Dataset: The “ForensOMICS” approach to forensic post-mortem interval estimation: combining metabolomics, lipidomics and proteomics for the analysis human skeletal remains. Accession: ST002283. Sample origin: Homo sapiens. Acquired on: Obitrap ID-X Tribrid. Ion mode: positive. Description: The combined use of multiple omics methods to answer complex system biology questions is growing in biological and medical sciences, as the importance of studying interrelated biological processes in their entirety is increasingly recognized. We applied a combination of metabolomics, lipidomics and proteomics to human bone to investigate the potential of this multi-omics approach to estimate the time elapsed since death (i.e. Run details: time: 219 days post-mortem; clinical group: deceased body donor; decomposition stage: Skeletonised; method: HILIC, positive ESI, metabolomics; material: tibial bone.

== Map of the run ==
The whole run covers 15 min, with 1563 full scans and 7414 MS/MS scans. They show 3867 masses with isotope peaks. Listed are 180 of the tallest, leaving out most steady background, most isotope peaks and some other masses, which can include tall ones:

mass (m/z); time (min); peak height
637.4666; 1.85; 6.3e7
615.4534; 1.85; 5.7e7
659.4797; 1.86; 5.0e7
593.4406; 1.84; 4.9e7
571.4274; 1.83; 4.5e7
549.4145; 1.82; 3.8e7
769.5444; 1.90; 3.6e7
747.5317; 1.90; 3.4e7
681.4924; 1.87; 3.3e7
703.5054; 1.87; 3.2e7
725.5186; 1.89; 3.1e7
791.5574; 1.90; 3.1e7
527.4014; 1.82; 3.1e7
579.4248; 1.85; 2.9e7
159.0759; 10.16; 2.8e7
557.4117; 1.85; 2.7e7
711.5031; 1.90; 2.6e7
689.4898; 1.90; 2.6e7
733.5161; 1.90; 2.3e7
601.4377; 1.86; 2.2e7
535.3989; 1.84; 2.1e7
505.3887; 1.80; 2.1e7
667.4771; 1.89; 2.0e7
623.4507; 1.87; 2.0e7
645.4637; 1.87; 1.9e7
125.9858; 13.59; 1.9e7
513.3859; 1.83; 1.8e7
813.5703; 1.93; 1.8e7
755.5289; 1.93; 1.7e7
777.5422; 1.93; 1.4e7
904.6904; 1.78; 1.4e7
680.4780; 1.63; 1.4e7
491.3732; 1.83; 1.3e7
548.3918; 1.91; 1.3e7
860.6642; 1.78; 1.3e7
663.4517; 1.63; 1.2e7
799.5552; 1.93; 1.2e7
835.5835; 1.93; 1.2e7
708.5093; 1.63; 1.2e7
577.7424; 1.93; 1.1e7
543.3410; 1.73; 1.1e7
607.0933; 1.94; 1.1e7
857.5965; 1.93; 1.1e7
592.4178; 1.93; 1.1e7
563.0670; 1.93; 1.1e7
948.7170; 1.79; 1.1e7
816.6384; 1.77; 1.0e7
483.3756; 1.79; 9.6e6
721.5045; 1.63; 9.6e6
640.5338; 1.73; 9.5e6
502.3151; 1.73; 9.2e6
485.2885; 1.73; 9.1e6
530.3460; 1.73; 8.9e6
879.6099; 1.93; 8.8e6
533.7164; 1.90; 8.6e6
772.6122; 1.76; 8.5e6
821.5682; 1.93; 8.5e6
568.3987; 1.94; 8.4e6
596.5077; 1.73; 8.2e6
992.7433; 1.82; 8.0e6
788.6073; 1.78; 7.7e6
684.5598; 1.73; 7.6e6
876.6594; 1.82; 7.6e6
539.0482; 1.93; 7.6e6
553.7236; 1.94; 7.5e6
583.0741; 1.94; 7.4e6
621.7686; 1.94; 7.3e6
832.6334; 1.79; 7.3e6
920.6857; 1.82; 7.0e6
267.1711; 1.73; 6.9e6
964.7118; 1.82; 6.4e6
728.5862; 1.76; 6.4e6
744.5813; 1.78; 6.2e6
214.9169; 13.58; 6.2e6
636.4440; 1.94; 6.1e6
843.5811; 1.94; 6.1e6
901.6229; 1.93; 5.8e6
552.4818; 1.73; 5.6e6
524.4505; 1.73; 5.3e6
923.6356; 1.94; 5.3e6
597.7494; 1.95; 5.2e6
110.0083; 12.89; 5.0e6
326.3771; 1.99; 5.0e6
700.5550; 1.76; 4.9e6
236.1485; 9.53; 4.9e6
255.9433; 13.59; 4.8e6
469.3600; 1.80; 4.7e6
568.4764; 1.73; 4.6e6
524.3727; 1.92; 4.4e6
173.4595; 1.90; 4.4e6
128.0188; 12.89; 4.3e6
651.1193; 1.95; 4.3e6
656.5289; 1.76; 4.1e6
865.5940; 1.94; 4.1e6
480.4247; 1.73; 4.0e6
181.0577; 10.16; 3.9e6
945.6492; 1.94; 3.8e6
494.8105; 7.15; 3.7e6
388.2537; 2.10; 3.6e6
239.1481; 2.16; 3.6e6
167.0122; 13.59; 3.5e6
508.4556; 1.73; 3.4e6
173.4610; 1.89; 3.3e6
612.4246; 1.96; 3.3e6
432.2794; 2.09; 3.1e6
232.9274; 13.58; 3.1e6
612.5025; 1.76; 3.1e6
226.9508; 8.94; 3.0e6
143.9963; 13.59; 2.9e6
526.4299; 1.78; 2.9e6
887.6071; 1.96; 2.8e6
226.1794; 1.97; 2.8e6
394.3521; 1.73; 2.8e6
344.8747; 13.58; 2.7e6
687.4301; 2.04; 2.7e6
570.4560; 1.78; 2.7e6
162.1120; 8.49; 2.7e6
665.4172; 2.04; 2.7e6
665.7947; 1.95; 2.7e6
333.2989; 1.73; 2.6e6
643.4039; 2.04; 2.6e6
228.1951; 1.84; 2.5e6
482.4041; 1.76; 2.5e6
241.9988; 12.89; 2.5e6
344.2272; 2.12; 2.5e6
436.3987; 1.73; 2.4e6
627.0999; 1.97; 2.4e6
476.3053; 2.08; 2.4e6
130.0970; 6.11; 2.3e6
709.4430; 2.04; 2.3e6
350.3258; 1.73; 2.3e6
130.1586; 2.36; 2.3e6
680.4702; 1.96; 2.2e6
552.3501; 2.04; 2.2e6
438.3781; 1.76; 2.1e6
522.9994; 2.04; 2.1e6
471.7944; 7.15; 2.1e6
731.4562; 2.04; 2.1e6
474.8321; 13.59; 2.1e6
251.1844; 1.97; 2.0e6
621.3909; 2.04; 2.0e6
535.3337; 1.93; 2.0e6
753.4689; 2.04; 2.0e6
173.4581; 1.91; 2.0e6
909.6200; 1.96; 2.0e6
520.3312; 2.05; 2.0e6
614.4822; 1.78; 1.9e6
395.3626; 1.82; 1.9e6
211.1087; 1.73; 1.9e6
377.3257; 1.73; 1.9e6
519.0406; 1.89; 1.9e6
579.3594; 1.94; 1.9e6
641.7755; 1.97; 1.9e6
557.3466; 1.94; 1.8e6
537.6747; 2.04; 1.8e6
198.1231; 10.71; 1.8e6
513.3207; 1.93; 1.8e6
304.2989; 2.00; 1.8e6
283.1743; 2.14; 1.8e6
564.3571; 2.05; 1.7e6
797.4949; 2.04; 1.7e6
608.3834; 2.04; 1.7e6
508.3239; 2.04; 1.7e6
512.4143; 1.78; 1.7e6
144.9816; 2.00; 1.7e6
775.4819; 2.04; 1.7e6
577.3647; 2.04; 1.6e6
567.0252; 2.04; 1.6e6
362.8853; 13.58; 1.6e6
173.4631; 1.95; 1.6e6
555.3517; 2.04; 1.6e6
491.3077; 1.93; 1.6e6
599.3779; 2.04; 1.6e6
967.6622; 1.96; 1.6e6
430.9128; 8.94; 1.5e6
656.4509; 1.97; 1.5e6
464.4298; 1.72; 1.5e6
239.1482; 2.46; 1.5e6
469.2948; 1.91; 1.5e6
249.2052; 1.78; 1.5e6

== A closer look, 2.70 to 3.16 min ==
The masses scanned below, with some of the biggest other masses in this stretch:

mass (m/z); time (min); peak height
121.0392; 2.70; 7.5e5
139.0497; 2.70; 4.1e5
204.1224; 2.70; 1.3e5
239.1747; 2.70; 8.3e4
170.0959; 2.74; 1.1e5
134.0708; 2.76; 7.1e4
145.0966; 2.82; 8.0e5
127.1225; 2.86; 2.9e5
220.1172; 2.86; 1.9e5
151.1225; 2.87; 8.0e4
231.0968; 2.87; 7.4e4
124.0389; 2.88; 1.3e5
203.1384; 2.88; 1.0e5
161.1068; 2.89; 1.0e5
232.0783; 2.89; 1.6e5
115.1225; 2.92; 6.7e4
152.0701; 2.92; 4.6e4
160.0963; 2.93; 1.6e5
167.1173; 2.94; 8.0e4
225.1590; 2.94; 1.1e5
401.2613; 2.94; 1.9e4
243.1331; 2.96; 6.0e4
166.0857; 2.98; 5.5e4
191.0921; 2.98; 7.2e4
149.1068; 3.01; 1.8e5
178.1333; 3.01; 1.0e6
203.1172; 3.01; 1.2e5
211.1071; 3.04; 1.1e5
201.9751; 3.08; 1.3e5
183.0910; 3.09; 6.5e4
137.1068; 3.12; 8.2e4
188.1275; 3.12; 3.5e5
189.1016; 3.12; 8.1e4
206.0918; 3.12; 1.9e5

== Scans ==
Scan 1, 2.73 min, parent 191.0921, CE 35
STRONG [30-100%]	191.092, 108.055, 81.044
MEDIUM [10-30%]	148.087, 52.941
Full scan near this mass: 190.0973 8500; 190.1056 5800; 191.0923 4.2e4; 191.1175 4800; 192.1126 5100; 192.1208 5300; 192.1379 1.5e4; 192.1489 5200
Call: Likely formula C9H10N4O ([M+H]+, ion C9H11N4O+).
Peak assignments: 191.092 = C9H11N4O+ precursor; 148.087 = C8H10N3+ (loss of HNCO); 108.055 = C5H6N3+ (loss of C4H5NO); 81.044 = C4H5N2+ (loss of C5H6N2O)

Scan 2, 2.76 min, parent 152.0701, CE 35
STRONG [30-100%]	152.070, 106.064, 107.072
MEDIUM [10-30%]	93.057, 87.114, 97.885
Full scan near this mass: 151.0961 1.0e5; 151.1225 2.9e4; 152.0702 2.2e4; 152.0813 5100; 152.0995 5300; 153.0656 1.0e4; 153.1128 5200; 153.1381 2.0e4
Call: Likely formula C8H9NO2 ([M+H]+, ion C8H10NO2+).
Possible structures for C8H9NO2 [M+H]+ (probability): N-Phenylglycine, O=C(O)CNc1ccccc1, p=0.43; none of these, p=0.57
Peak assignments: 152.070 = C8H10NO2+ precursor; 107.072 = C7H9N+•; 106.064 = C7H8N+ (loss of CH2O2); 93.057 = C6H7N+•

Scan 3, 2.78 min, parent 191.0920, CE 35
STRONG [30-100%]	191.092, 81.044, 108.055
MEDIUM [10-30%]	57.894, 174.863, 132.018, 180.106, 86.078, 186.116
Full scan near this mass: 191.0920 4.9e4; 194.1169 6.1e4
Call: Likely formula C9H10N4O ([M+H]+, ion C9H11N4O+). A better scan would help confirm this.
Peak assignments: 191.092 = C9H11N4O+ precursor; 108.055 = C5H6N3+ (loss of C4H5NO); 81.044 = C4H5N2+ (loss of C5H6N2O)

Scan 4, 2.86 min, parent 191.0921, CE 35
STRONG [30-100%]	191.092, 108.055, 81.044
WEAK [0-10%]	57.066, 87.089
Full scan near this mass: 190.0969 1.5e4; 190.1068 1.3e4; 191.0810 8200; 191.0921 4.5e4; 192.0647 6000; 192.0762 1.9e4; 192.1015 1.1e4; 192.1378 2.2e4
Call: Likely formula C9H10N4O ([M+H]+, ion C9H11N4O+).
Peak assignments: 191.092 = C9H11N4O+ precursor; 108.055 = C5H6N3+ (loss of C4H5NO); 81.044 = C4H5N2+ (loss of C5H6N2O)

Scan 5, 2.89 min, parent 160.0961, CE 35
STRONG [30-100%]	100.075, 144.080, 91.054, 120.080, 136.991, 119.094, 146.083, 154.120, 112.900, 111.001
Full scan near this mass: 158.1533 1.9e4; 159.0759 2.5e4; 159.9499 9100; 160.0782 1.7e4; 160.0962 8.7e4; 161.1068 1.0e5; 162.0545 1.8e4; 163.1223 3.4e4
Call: Likely formula C7H13NO3 ([M+H]+, ion C7H14NO3+). Much of the strong signal is not assigned to this ion.

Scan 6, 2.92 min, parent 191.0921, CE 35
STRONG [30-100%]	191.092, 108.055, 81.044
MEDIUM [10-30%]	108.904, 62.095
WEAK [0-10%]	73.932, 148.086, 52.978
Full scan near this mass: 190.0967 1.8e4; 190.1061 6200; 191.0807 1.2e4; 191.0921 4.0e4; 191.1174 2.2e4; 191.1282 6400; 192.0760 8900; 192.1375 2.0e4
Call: Likely formula C9H10N4O ([M+H]+, ion C9H11N4O+). The spectrum may be mixed.
Peak assignments: 191.092 = C9H11N4O+ precursor; 148.086 = C8H10N3+ (loss of HNCO); 108.055 = C5H6N3+ (loss of C4H5NO); 81.044 = C4H5N2+ (loss of C5H6N2O)

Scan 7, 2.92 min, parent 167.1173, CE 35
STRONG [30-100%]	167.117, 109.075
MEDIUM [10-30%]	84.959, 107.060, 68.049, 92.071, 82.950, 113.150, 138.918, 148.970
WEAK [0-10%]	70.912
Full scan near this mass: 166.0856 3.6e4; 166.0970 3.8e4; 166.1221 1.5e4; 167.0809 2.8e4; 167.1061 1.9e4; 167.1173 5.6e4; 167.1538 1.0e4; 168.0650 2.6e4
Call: Tentative composition C9H15N2O+. The spectrum may be mixed.
Peak assignments: 167.117 = C9H15N2O+ precursor; 109.075 = C6H9N2+ (loss of C3H6O); 107.060 = C6H7N2+ (loss of C3H8O); 68.049 = C4H6N+ (loss of C5H9NO)

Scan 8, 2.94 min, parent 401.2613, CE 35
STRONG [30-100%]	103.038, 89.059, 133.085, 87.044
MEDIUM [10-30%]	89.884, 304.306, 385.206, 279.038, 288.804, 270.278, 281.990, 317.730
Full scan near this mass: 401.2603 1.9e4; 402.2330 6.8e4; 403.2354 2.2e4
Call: Formula: undetermined. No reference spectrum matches.

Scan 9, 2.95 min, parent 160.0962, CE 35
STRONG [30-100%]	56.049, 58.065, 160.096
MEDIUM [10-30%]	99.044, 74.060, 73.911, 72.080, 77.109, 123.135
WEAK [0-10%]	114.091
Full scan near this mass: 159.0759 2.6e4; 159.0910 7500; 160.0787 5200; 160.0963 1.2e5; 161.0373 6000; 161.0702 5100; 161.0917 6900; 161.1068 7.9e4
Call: Likely formula C7H13NO3 ([M+H]+, ion C7H14NO3+).
Peak assignments: 160.096 = C7H14NO3+ precursor; 114.091 = C6H12NO+ (loss of CH2O2); 99.044 = C5H7O2+ (loss of C2H7NO); 74.060 = C3H8NO+ (loss of C4H6O2); 72.080 = C4H10N+ (loss of C3H4O3); 58.065 = C3H8N+ (loss of C4H6O3); 56.049 = C3H6N+ (loss of C4H8O3)

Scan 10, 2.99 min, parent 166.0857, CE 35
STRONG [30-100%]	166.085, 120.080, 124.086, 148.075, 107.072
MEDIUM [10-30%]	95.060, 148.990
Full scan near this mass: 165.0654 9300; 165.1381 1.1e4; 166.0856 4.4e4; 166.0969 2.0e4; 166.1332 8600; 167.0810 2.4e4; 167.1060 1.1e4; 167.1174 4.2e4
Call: Likely formula C9H11NO2 ([M+H]+, ion C9H12NO2+).
Peak assignments: 166.085 = C9H12NO2+ precursor; 148.075 = C9H10NO+ (loss of H2O); 120.080 = C8H10N+ (loss of CH2O2); 107.072 = C7H9N+•

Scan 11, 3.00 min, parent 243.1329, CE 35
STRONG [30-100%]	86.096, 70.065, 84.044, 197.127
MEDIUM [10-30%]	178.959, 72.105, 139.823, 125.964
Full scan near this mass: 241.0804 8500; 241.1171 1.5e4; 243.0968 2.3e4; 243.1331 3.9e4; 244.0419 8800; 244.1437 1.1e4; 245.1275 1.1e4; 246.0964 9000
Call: Likely formula C11H18N2O4 ([M+H]+, ion C11H19N2O4+).
Possible structures for C11H18N2O4 [M+H]+ (probability): CC(C)CC1NC(=O)C(CCC(=O)O)NC1=O, p=0.18; none of these, p=0.82
Peak assignments: 197.127 = C10H17N2O2+ (loss of CH2O2); 86.096 = C5H12N+ (loss of C6H7NO4); 84.044 = C4H6NO+ (loss of C7H13NO3); 70.065 = C4H8N+ (loss of C7H11NO4)

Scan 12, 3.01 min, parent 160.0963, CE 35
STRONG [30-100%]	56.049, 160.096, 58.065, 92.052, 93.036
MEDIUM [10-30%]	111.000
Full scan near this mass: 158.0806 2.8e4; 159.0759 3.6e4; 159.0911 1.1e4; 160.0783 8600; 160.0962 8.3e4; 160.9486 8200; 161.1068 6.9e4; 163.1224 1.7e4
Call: Likely formula C7H13NO3 ([M+H]+, ion C7H14NO3+).
Peak assignments: 160.096 = C7H14NO3+ precursor; 58.065 = C3H8N+ (loss of C4H6O3); 56.049 = C3H6N+ (loss of C4H8O3)

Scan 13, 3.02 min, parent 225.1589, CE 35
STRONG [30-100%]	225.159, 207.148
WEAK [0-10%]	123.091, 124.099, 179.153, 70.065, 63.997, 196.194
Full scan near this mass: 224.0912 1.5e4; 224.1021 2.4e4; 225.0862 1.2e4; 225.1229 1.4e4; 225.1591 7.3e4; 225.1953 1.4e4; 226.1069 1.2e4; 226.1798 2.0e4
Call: Likely formula C12H20N2O2 ([M+H]+, ion C12H21N2O2+).
Peak assignments: 225.159 = C12H21N2O2+ precursor; 207.148 = C12H19N2O+ (loss of H2O); 179.153 = C11H19N2+ (loss of CH2O2); 123.091 = C7H11N2+ (loss of C5H10O2); 70.065 = C4H8N+ (loss of C8H13NO2)

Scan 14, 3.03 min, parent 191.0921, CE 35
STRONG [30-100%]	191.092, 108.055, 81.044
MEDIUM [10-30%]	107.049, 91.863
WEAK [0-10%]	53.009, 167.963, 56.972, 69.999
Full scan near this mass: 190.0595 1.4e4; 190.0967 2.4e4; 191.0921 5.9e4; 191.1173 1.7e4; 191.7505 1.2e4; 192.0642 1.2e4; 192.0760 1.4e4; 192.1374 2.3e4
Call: Tentative composition C9H11N4O+.
Possible structures for C9H10N4O [M+H]+ (probability): bis(1-methylimidazol-2-yl)methanone, Cn1ccnc1C(=O)c1nccn1C, p=0.11; none of these, p=0.89
Peak assignments: 191.092 = C9H11N4O+ precursor; 108.055 = C5H6N3+ (loss of C4H5NO); 107.049 = C7H7O+ (loss of C2H4N4); 81.044 = C4H5N2+ (loss of C5H6N2O)

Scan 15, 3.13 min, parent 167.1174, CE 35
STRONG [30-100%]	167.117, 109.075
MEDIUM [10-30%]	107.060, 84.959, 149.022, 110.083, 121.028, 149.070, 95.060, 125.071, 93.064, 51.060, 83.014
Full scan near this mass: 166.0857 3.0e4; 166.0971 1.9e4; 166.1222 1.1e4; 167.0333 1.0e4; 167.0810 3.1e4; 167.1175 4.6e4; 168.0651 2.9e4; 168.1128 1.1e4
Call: Ion formula C9H15N2O+; adduct and structure open. A better scan would help confirm this. The spectrum may be mixed.
Peak assignments: 167.117 = C9H15N2O+ precursor; 125.071 = C6H9N2O+ (loss of C3H6); 109.075 = C6H9N2+ (loss of C3H6O); 107.060 = C6H7N2+ (loss of C3H8O); 95.060 = C5H7N2+ (loss of C4H8O)

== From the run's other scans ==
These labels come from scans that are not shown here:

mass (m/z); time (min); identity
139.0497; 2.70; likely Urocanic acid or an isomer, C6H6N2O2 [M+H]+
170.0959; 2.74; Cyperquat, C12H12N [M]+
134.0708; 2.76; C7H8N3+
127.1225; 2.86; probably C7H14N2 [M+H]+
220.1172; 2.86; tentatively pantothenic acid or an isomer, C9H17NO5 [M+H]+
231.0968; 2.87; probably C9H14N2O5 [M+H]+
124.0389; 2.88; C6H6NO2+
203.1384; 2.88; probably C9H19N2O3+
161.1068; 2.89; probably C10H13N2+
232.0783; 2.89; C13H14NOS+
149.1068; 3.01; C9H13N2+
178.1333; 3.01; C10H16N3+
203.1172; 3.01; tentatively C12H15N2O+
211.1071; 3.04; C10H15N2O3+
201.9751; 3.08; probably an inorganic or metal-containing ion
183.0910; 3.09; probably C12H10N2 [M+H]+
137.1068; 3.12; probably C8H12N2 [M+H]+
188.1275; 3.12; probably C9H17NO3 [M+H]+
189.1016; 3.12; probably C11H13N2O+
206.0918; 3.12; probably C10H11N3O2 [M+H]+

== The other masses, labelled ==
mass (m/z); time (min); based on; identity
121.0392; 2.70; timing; probably [M+H-H2O]+ of the molecule that gives 139.0497 (likely Urocanic acid or an isomer)
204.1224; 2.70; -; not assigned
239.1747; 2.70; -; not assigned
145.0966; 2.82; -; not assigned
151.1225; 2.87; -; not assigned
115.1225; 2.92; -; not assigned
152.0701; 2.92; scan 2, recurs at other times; probably C8H9NO2 [M+H]+ (perhaps background, or a peak's tail)
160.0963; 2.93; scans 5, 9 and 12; probably C7H13NO3 [M+H]+ (the spectrum may be mixed)
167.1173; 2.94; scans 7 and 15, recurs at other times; tentatively C9H15N2O+ (the spectrum may be mixed) (perhaps background, or a peak's tail)
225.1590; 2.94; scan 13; probably C12H20N2O2 [M+H]+
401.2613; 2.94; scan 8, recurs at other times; not assigned (perhaps background, or a peak's tail)
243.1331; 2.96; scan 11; probably C11H18N2O4 [M+H]+
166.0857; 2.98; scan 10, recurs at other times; probably C9H11NO2 [M+H]+ (perhaps background, or a peak's tail)
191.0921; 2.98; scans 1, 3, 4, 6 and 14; probably C9H10N4O [M+H]+

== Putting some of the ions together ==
- At 2.70 min, 2 masses probably come from one molecule, likely Urocanic acid or an isomer (C6H6N2O2): 139.0497 [M+H]+ and 121.0392 [M+H-H2O]+.